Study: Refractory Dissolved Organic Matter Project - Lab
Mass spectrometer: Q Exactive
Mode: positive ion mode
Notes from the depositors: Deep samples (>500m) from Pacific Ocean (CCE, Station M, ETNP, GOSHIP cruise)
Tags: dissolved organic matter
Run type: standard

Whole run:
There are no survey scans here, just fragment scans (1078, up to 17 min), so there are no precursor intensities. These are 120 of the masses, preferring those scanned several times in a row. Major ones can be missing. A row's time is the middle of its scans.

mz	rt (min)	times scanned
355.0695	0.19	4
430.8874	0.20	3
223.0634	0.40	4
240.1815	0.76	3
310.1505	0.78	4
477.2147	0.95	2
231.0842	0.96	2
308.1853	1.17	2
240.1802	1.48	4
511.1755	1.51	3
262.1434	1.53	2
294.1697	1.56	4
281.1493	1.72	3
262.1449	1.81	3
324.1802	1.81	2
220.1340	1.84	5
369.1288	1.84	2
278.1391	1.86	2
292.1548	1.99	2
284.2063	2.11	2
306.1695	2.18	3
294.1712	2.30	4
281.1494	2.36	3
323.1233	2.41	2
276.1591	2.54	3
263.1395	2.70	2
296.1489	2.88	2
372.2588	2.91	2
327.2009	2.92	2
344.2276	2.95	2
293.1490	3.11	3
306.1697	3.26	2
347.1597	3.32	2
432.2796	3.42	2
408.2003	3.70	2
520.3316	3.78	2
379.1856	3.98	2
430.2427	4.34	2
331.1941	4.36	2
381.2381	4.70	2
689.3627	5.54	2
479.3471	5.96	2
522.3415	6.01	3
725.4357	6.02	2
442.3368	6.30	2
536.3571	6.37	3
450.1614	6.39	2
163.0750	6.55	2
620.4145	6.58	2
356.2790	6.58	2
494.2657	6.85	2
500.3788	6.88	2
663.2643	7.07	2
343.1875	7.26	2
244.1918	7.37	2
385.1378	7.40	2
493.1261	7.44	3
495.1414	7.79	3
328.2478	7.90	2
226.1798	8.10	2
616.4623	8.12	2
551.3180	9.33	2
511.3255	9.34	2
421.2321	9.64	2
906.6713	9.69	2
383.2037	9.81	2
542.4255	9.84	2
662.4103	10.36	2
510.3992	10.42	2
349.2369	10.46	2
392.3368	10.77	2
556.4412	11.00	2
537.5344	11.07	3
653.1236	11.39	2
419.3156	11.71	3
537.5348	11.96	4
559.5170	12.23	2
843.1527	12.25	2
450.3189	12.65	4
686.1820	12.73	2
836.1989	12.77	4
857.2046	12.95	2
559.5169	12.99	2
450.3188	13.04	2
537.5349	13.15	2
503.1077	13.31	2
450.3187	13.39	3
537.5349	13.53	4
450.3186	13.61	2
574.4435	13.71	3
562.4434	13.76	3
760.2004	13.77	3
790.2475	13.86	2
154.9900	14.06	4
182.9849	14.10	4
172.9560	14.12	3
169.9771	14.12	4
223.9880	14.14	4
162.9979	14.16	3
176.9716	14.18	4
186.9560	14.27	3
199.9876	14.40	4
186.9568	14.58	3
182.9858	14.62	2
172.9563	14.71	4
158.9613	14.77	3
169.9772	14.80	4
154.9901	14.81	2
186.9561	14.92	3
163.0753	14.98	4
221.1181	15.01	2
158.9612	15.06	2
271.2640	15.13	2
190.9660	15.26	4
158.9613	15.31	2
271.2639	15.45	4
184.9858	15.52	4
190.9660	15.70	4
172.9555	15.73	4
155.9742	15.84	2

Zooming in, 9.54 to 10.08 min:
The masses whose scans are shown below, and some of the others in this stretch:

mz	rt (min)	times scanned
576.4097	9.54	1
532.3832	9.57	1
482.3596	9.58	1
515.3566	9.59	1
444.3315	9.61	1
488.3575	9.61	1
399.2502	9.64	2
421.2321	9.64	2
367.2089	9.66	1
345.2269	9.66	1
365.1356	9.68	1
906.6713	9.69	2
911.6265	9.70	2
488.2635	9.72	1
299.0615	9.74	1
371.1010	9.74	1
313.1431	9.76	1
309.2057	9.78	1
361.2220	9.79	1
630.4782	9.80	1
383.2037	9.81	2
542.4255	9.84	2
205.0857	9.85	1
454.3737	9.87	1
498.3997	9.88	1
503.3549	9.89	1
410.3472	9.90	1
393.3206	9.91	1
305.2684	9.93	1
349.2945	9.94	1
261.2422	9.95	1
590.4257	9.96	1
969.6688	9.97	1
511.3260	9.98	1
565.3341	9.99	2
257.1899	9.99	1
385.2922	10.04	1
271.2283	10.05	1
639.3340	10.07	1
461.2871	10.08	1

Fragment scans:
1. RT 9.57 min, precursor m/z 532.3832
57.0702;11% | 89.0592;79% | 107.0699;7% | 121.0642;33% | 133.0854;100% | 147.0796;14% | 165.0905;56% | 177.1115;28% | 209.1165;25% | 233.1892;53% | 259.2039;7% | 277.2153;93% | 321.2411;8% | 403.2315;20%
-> Likely CC(C)(C)CC(C)(C)c1ccc(OCCOCCOCCOCCOCCOCCOCCO)cc1 (C28H50O8, [M+NH4]+). (p = 0.74). Class: Benzene and substituted derivatives.
Fragment ions: 403.2315 C20H35O8+ (*c1ccc(OCCOCCOCCOCCOCCOCCOCCO)cc1); 277.2153 C18H29O2+ (*CCOCCOc1ccc(C(C)(C)CC(C)(C)C)cc1); 259.2039 C18H27O+; 233.1892 C16H25O+ (*CCOc1ccc(C(C)(C)CC(C)(C)C)cc1); 209.1165 C12H17O3+; 165.0905 C10H13O2+; 147.0796 C10H11O+; 121.0642 C8H9O+; 107.0699 C4H11O3+ (*OCCOCCO); 57.0702 C4H9+ (*C(C)(C)C)
Candidates for C28H50O8 [M+NH4]+, with the chance of each: CC(C)(C)CC(C)(C)c1ccc(OCCOCCOCCOCCOCCOCCOCCO)cc1 (74%); something else (26%)

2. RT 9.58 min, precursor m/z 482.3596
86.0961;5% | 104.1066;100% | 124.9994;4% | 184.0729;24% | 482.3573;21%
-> C24H52NO6P, seen as [M+H]+: LPC O-16:0. Belongs to ether lysophosphatidylcholine.
Fragment ions: 482.3573 C24H53NO6P+ (precursor); 184.0729 C5H15NO4P+; 124.9994 C2H6O4P+; 104.1066 C5H14NO+; 86.0961 C5H12N+

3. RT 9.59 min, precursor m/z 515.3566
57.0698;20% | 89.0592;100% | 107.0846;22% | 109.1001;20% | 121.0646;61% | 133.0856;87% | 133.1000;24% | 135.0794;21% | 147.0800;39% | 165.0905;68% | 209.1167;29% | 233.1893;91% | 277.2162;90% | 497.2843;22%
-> Comes out with scan 1, and the two masses fit one molecule, C28H50O8, as [M+NH4]+ there and [M+H]+ here. [M+H]+ of C28H50O8; best candidate, uncertain: CC(C)(C)CC(C)(C)c1ccc(OCCOCCOCCOCCOCCOCCOCCO)cc1. (p = 0.66).
Fragment ions: 277.2162 C18H29O2+; 233.1893 C16H25O+; 209.1167 C12H17O3+; 165.0905 C10H13O2+; 147.0800 C10H11O+; 135.0794 C9H11O+; 133.1000 C10H13+; 121.0646 C8H9O+; 109.1001 C8H13+; 107.0846 C8H11+; 57.0698 C4H9+
Candidates for C28H50O8 [M+H]+, with the chance of each: CC(C)(C)CC(C)(C)c1ccc(OCCOCCOCCOCCOCCOCCOCCO)cc1 (66%); something else (34%)

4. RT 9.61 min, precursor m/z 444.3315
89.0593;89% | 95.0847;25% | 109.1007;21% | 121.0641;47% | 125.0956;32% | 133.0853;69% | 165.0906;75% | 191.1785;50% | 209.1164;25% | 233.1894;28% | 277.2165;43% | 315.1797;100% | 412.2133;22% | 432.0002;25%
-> Composition C24H46NO6+; not identified further. This scan alone may not settle the call. (p = 0.94).
Fragment ions: 315.1797 C16H27O6+; 233.1894 C16H25O+; 209.1164 C12H17O3+; 191.1785 C14H23+; 165.0906 C10H13O2+; 125.0956 C8H13O+; 121.0641 C8H9O+; 109.1007 C8H13+; 95.0847 C7H11+

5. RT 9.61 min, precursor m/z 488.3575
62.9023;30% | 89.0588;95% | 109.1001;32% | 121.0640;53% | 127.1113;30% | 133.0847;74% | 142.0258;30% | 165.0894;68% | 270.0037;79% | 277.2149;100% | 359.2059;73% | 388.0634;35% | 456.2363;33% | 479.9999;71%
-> Composition C26H50NO7+; not identified further.

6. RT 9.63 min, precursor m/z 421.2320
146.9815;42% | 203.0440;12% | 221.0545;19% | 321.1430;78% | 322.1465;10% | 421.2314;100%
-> Ion C18H39NaO7P+, likely [M+Na]+ of C18H39O7P; structure open. (p = 1.00). Class: Organic phosphoric acids and derivatives.
Fragment ions: 421.2314 C18H39NaO7P+ (precursor); 321.1430 C12H27NaO6P+; 221.0545 C6H15NaO5P+; 203.0440 C6H13NaO4P+; 146.9815 C2H5NaO4P+
Candidates for C18H39O7P [M+Na]+, with the chance of each: Tri(butoxyethyl)phosphate, CCCCOCCOP(=O)(OCCOCCCC)OCCOCCCC (17%); something else (83%)

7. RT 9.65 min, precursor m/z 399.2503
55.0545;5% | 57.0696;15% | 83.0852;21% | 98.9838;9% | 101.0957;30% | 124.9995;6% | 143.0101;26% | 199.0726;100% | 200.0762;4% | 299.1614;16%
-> Appears at about the same time as scan 6, and the two masses fit one molecule, C18H39O7P, as [M+Na]+ there and [M+H]+ here. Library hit: Tri(butoxyethyl)phosphate; C18H39O7P; [M+H]+; CCCCOCCOP(=O)(OCCOCCCC)OCCOCCCC. Belongs to Organic phosphoric acids and derivatives.
Fragment ions: 299.1614 C12H28O6P+; 199.0726 C6H16O5P+; 143.0101 C2H8O5P+; 124.9995 C2H6O4P+; 101.0957 C6H13O+; 98.9838 H4O4P+; 83.0852 C6H11+; 57.0696 C4H9+

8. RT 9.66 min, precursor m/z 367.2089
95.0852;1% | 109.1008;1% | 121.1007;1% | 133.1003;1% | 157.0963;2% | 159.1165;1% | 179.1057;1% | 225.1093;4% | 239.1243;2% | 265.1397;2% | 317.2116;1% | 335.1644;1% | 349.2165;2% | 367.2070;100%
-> Ion formula probably C18H32NaO6+. (p = 0.84).
Fragment ions: 367.2070 C18H32NaO6+ (precursor); 265.1397 C13H22NaO4+; 239.1243 C11H20NaO4+; 225.1093 C10H18NaO4+; 179.1057 C11H15O2+; 159.1165 C12H15+; 133.1003 C10H13+; 121.1007 C9H13+; 109.1008 C8H13+; 95.0852 C7H11+

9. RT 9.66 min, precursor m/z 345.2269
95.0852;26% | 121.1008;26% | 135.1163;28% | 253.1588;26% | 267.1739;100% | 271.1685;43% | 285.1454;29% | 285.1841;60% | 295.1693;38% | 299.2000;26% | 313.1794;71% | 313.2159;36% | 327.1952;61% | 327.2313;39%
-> Composition C18H33O6+; not identified further. This scan alone may not settle the call.

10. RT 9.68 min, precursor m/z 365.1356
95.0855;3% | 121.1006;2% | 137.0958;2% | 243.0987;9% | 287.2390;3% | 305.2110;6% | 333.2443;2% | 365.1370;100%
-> Ion formula probably C20H22NaO5+. (p = 0.73).
Fragment ions: 365.1370 C20H22NaO5+ (precursor); 243.0987 C13H16NaO3+; 137.0958 C9H13O+; 121.1006 C9H13+; 95.0855 C7H11+

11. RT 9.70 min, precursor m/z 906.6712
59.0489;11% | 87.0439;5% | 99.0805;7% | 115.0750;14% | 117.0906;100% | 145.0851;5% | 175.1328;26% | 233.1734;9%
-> Likely CC(O)COC(C)COC(C)COC(C)COC(C)COC(C)COC(C)COC(C)COC(C)COC(C)COC(C)COC(C)COC(C)COC(C)COC(C)CO (C45H92O16, [M+NH4]+). (p = 0.75).
Fragment ions: 233.1734 C12H25O4+; 175.1328 C9H19O3+; 145.0851 C7H13O3+; 117.0906 C6H13O2+; 115.0750 C6H11O2+; 99.0805 C6H11O+; 87.0439 C4H7O2+; 59.0489 C3H7O+
Candidates for C45H92O16 [M+NH4]+, with the chance of each: CC(O)COC(C)COC(C)COC(C)COC(C)COC(C)COC(C)COC(C)COC(C)COC(C)COC(C)COC(C)COC(C)COC(C)COC(C)CO (75%); something else (25%)

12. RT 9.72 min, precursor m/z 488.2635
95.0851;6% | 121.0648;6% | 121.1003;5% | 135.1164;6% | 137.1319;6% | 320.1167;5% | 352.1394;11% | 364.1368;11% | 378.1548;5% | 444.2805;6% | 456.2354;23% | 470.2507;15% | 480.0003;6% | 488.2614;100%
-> Ion formula probably C27H38NO7+. (p = 0.84).
Fragment ions: 488.2614 C27H38NO7+ (precursor); 470.2507 C27H36NO6+ loss of H2O; 456.2354 C26H34NO6+ loss of CH4O; 378.1548 C19H24NO7+; 364.1368 C18H22NO7+; 137.1319 C10H17+; 135.1164 C10H15+; 121.1003 C9H13+; 121.0648 C8H9O+; 95.0851 C7H11+

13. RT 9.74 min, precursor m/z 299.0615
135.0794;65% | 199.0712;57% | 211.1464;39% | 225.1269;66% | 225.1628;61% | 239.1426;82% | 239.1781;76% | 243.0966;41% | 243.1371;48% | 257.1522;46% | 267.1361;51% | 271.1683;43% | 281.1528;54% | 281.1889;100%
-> Formula: undetermined. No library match.

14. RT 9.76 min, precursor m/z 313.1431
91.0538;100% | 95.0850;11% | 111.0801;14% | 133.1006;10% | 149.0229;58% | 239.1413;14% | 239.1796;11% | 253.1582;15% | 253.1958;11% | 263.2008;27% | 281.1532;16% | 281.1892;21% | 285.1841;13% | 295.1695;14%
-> Ion formula probably C19H21O4+. (p = 0.86).
Fragment ions: 239.1413 C17H19O+ loss of C2H2O3; 149.0229 C8H5O3+; 133.1006 C10H13+; 111.0801 C7H11O+; 95.0850 C7H11+; 91.0538 C7H7+

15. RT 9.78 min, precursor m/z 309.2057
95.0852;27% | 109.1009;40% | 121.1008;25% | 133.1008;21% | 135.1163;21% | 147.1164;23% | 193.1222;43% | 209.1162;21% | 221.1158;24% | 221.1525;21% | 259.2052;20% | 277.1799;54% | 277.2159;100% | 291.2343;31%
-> Composition C18H29O4+; not identified further. (p = 0.99).
Fragment ions: 277.1799 C17H25O3+ loss of CH4O; 221.1525 C14H21O2+ loss of C4H8O2; 221.1158 C13H17O3+ loss of C5H12O; 209.1162 C12H17O3+; 193.1222 C12H17O2+; 147.1164 C11H15+; 135.1163 C10H15+; 133.1008 C10H13+; 121.1008 C9H13+; 109.1009 C8H13+; 95.0852 C7H11+

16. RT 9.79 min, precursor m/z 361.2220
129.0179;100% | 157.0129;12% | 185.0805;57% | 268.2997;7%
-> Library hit: Tributyl citrate; C18H32O7; [M+H]+; CCCCOC(=O)CC(O)(CC(=O)OCCCC)C(=O)OCCCC. Compound class: Organic acids and derivatives / Carboxylic acids and derivatives.
Fragment ions: 185.0805 C9H13O4+; 157.0129 C6H5O5+; 129.0179 C5H5O4+

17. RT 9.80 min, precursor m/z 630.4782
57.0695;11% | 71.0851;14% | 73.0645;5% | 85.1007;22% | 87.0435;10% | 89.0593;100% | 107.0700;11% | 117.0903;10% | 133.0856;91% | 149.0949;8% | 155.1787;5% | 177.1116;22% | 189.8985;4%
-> Tentatively CCCCCCCCCCCOCCOCCOCCOCCOCCOCCOCCOCCOCCOCCO or a related isomer (C31H64O11, [M+NH4]+). (p = 0.59). Class: Organooxygen compounds.
Fragment ions: 177.1116 C8H17O4+; 155.1787 C11H23+; 149.0949 C10H13O+; 133.0856 C6H13O3+; 117.0903 C6H13O2+; 107.0700 C4H11O3+; 89.0593 C4H9O2+; 87.0435 C4H7O2+; 85.1007 C6H13+; 73.0645 C4H9O+; 71.0851 C5H11+; 57.0695 C4H9+

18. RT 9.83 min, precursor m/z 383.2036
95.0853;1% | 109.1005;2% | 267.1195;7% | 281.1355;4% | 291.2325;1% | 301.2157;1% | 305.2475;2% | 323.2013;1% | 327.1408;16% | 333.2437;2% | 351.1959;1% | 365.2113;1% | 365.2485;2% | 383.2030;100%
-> Comes out with scan 16, and the two masses fit one molecule, C18H32O7, as [M+H]+ there and [M+Na]+ here. [M+Na]+ of C18H32O7; best candidate, uncertain: Tributyl citrate, CCCCOC(=O)CC(O)(CC(=O)OCCCC)C(=O)OCCCC. (p = 0.61). Class: Carboxylic acids and derivatives.
Fragment ions: 383.2030 C18H32NaO7+ (precursor); 327.1408 C14H24NaO7+ loss of C4H8; 281.1355 C13H22NaO5+; 267.1195 C12H20NaO5+; 109.1005 C8H13+; 95.0853 C7H11+
Candidates for C18H32O7 [M+Na]+, with the chance of each: Tributyl citrate, CCCCOC(=O)CC(O)(CC(=O)OCCCC)C(=O)OCCCC (61%); tributan-2-yl 2-hydroxypropane-1,2,3-tricarboxylate, CCC(C)OC(=O)CC(O)(CC(=O)OC(C)CC)C(=O)OC(C)CC (4%); tris(2-methylpropyl) 2-hydroxypropane-1,2,3-tricarboxylate, CC(C)COC(=O)CC(O)(CC(=O)OCC(C)C)C(=O)OCC(C)C (4%); something else (31%)

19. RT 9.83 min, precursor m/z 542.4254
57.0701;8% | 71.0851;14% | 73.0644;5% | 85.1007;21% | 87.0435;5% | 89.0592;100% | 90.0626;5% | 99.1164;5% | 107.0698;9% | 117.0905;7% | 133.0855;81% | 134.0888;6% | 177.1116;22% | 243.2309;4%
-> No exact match. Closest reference: Polidocanol, CCCCCCCCCCCCOCCOCCOCCOCCOCCOCCOCCOCCOCCO ([M+NH4]+ 600.4681), shifted by -58.0419 (-C3H6O). Formula C27H56O9, [M+NH4]+. The scaffold is a hypothesis.
Fragment ions: 243.2309 C15H31O2+; 177.1116 C8H17O4+; 133.0855 C6H13O3+; 117.0905 C6H13O2+; 107.0698 C4H11O3+; 99.1164 C7H15+; 89.0592 C4H9O2+; 87.0435 C4H7O2+; 85.1007 C6H13+; 73.0644 C4H9O+; 71.0851 C5H11+; 57.0701 C4H9+

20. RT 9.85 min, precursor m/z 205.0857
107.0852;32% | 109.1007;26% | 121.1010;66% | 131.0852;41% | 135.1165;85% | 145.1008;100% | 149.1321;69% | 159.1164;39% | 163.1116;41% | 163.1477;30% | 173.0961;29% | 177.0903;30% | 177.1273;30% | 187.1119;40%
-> Composition C12H13O3+; not identified further.

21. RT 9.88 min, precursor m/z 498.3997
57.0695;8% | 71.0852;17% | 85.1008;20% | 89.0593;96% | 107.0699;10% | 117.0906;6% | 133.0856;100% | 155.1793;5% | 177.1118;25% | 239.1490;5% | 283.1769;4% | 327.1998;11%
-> Tentatively CCCCCCCCCCCOCCOCCOCCOCCOCCOCCOCCO or a related isomer (C25H52O8, [M+NH4]+). (p = 0.53).
Fragment ions: 327.1998 C14H31O8+; 239.1490 C10H23O6+; 177.1118 C8H17O4+; 155.1793 C11H23+; 133.0856 C6H13O3+; 117.0906 C6H13O2+; 107.0699 C4H11O3+; 89.0593 C4H9O2+; 85.1008 C6H13+; 71.0852 C5H11+; 57.0695 C4H9+

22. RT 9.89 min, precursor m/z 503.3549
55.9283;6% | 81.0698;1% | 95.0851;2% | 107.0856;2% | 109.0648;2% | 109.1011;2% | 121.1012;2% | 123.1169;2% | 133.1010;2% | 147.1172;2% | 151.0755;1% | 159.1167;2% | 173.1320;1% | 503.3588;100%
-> Elutes with scan 21, and together they fit one molecule, C25H52O8, as [M+NH4]+ there and [M+Na]+ here. Without that clue: Small ions: 173.1320 C13H17+, 159.1167 C12H15+, 151.0755 C9H11O2+, 133.1010 C10H13+, 123.1169 C9H15+, 121.1012 C9H13+, 109.1011 C8H13+, 109.0648 C7H9O+, 107.0856 C8H11+, 95.0851 C7H11+, 81.0698 C6H9+. Formula: undetermined. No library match.

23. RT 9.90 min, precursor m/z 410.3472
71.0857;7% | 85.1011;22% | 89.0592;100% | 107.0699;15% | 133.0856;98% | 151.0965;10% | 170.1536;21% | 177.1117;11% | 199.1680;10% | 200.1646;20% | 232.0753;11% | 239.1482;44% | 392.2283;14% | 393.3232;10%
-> Composition C21H48NO6+; not identified further. (p = 1.00). Class: Organooxygen compounds.
Fragment ions: 239.1482 C10H23O6+; 200.1646 C11H22NO2+; 199.1680 C12H23O2+; 170.1536 C10H20NO+; 151.0965 C6H15O4+; 107.0699 C4H11O3+; 85.1011 C6H13+; 71.0857 C5H11+

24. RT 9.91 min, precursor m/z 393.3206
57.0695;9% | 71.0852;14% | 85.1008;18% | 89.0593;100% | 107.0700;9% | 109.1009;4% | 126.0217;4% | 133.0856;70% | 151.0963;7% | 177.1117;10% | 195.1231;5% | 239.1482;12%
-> Ion C21H45O6+, likely [M+H]+ of C21H44O6; structure open. (p = 0.96). Class: Organooxygen compounds.
Fragment ions: 239.1482 C10H23O6+; 195.1231 C8H19O5+; 151.0963 C6H15O4+; 109.1009 C8H13+; 107.0700 C4H11O3+; 85.1008 C6H13+; 71.0852 C5H11+; 57.0695 C4H9+
Candidates for C21H44O6 [M+H]+, with the chance of each: 2-[2-[2-[2-(2-undecoxyethoxy)ethoxy]ethoxy]ethoxy]ethanol, CCCCCCCCCCCOCCOCCOCCOCCOCCO (43%); CCCCCCCC(C)CCOCCOCCOCCOCCOCCO (3%); CCCCCCC(C)CCCOCCOCCOCCOCCOCCO (3%); something else (51%)

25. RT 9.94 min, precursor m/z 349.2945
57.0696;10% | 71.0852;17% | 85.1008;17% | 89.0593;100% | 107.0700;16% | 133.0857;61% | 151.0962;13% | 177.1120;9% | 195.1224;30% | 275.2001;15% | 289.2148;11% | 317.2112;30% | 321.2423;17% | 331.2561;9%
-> Tentatively 2-[2-[2-(2-undecoxyethoxy)ethoxy]ethoxy]ethanol, CCCCCCCCCCCOCCOCCOCCOCCO or a related isomer (C19H40O5, [M+H]+). (p = 0.50). Class: Organooxygen compounds.
Fragment ions: 195.1224 C8H19O5+; 151.0962 C6H15O4+; 107.0700 C4H11O3+; 85.1008 C6H13+; 71.0852 C5H11+; 57.0696 C4H9+
Candidates for C19H40O5 [M+H]+, with the chance of each: 2-[2-[2-(2-undecoxyethoxy)ethoxy]ethoxy]ethanol, CCCCCCCCCCCOCCOCCOCCOCCO (29%); something else (71%)

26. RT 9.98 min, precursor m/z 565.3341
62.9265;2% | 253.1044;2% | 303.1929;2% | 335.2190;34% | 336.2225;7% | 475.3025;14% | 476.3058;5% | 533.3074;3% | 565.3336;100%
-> Ion C29H50NaO9+, likely [M+Na]+ of C29H50O9; structure open. (p = 0.98).
Fragment ions: 565.3336 C29H50NaO9+ (precursor); 533.3074 C28H46NaO8+ loss of CH4O; 335.2190 C18H32NaO4+; 303.1929 C17H28NaO3+; 253.1044 C11H18NaO5+

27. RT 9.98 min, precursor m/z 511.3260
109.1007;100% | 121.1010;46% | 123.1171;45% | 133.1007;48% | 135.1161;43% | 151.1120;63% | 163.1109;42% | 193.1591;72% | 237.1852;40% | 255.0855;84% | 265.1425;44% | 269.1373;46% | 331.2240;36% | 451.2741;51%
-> Ion formula probably C28H47O8+. (p = 0.76).
Fragment ions: 269.1373 C14H21O5+; 265.1425 C15H21O4+; 255.0855 C12H15O6+; 193.1591 C13H21O+; 163.1109 C11H15O+; 151.1120 C10H15O+; 135.1161 C10H15+; 133.1007 C10H13+; 123.1171 C9H15+; 121.1010 C9H13+; 109.1007 C8H13+

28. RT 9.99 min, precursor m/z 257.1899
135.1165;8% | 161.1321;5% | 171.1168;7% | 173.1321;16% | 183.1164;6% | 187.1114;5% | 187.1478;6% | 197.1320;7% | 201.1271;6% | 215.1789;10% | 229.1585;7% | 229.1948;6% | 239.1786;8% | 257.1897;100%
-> Composition C18H25O+; not identified further. (p = 1.00).
Fragment ions: 257.1897 C18H25O+ (precursor); 239.1786 C18H23+ loss of H2O; 229.1948 C17H25+ loss of CO; 229.1585 C16H21O+ loss of C2H4; 215.1789 C16H23+ loss of C2H2O; 201.1271 C14H17O+ loss of C4H8; 197.1320 C15H17+ loss of C3H8O; 187.1478 C14H19+ loss of C4H6O; 187.1114 C13H15O+ loss of C5H10; 183.1164 C14H15+ loss of C4H10O; 173.1321 C13H17+ loss of C5H8O; 171.1168 C13H15+ loss of C5H10O; 161.1321 C12H17+ loss of C6H8O; 135.1165 C10H15+

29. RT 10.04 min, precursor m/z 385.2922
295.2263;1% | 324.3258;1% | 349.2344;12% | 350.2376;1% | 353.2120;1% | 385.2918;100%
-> Composition C20H42NaO5+; not identified further. This ion alone may not settle the call.

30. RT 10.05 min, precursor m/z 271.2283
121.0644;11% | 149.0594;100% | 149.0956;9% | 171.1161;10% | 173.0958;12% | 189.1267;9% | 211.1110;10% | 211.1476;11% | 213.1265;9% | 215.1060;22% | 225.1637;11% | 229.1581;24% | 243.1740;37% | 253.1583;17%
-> Formula: undetermined. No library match.

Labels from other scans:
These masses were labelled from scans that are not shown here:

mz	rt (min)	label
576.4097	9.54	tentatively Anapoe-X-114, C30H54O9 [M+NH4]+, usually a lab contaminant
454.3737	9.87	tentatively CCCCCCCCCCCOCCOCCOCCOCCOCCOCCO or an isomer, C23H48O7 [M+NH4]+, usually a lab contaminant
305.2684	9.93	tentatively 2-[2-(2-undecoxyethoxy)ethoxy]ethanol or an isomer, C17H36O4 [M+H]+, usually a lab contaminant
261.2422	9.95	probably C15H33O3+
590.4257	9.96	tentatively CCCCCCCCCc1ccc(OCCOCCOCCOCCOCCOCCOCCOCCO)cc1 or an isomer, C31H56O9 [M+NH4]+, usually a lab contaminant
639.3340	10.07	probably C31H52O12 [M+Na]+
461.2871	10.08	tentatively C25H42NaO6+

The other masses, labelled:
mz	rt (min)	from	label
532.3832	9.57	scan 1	likely CC(C)(C)CC(C)(C)c1ccc(OCCOCCOCCOCCOCCOCCOCCO)cc1, C28H50O8 [M+NH4]+, usually a lab contaminant
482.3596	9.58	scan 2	putatively LPC O-16:0, C24H52NO6P [M+H]+
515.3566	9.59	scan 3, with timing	probably [M+H]+ of the molecule that gives 532.3832 (C28H50O8), usually a lab contaminant
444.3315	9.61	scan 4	probably C24H46NO6+
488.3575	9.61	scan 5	probably C26H50NO7+
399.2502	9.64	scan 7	putatively Tri(butoxyethyl)phosphate, C18H39O7P [M+H]+, usually a lab contaminant
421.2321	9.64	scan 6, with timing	probably [M+Na]+ of the molecule that gives 399.2502 (putatively Tri(butoxyethyl)phosphate), usually a lab contaminant
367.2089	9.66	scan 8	tentatively C18H32NaO6+
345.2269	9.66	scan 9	probably C18H33O6+
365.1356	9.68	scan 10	tentatively C20H22NaO5+
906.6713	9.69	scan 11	likely CC(O)COC(C)COC(C)COC(C)COC(C)COC(C)COC(C)COC(C)COC(C)COC(C)COC(C)COC(C)COC(C)COC(C)COC(C)CO, C45H92O16 [M+NH4]+, usually a lab contaminant
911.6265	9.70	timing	probably [M+Na]+ of the molecule that gives 906.6713 (C45H92O16), usually a lab contaminant
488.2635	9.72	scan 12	tentatively C27H38NO7+
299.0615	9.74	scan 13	unlabelled
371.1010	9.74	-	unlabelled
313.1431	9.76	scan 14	tentatively C19H21O4+
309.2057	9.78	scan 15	C18H29O4+
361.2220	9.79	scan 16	putatively Tributyl citrate, C18H32O7 [M+H]+, usually a lab contaminant
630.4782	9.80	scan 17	tentatively CCCCCCCCCCCOCCOCCOCCOCCOCCOCCOCCOCCOCCOCCO or an isomer, C31H64O11 [M+NH4]+, usually a lab contaminant
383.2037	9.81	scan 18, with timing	probably [M+Na]+ of the molecule that gives 361.2220 (putatively Tributyl citrate), usually a lab contaminant
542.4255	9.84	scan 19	probably C27H56O9 [M+NH4]+
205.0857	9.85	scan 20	probably C12H13O3+
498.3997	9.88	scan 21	tentatively CCCCCCCCCCCOCCOCCOCCOCCOCCOCCOCCO or an isomer, C25H52O8 [M+NH4]+, usually a lab contaminant
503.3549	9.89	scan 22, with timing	probably [M+Na]+ of the molecule that gives 498.3997 (tentatively CCCCCCCCCCCOCCOCCOCCOCCOCCOCCOCCO or an isomer), usually a lab contaminant
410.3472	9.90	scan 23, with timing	probably [M+NH4]+ of the molecule that gives 393.3206 (C21H44O6)
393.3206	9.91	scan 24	probably C21H44O6 [M+H]+
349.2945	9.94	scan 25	tentatively 2-[2-[2-(2-undecoxyethoxy)ethoxy]ethoxy]ethanol or an isomer, C19H40O5 [M+H]+, usually a lab contaminant
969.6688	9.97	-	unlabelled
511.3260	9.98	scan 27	tentatively C28H47O8+
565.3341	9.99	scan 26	probably C29H50O9 [M+Na]+
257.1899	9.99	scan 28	C18H25O+
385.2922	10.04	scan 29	probably C20H42NaO5+
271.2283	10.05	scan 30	unlabelled

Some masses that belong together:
- At 9.57 min, 2 masses probably come from one molecule, likely CC(C)(C)CC(C)(C)c1ccc(OCCOCCOCCOCCOCCOCCOCCO)cc1 (C28H50O8), usually a lab contaminant: 532.3832 [M+NH4]+ and 515.3566 [M+H]+.
- At 9.64 min, 2 masses probably come from one molecule, putatively Tri(butoxyethyl)phosphate (C18H39O7P), usually a lab contaminant: 399.2502 [M+H]+ and 421.2321 [M+Na]+.
- At 9.69 min, 2 masses probably come from one molecule, likely CC(O)COC(C)COC(C)COC(C)COC(C)COC(C)COC(C)COC(C)COC(C)COC(C)COC(C)COC(C)COC(C)COC(C)COC(C)CO (C45H92O16), usually a lab contaminant: 906.6713 [M+NH4]+ and 911.6265 [M+Na]+.
- At 9.79 min, 2 masses probably come from one molecule, putatively Tributyl citrate (C18H32O7), usually a lab contaminant: 361.2220 [M+H]+ and 383.2037 [M+Na]+.
- At 9.88 min, 2 masses probably come from one molecule, tentatively CCCCCCCCCCCOCCOCCOCCOCCOCCOCCOCCO or an isomer (C25H52O8), usually a lab contaminant: 498.3997 [M+NH4]+ and 503.3549 [M+Na]+.
- At 9.91 min, 2 masses probably come from one molecule, C21H44O6: 393.3206 [M+H]+ and 410.3472 [M+NH4]+.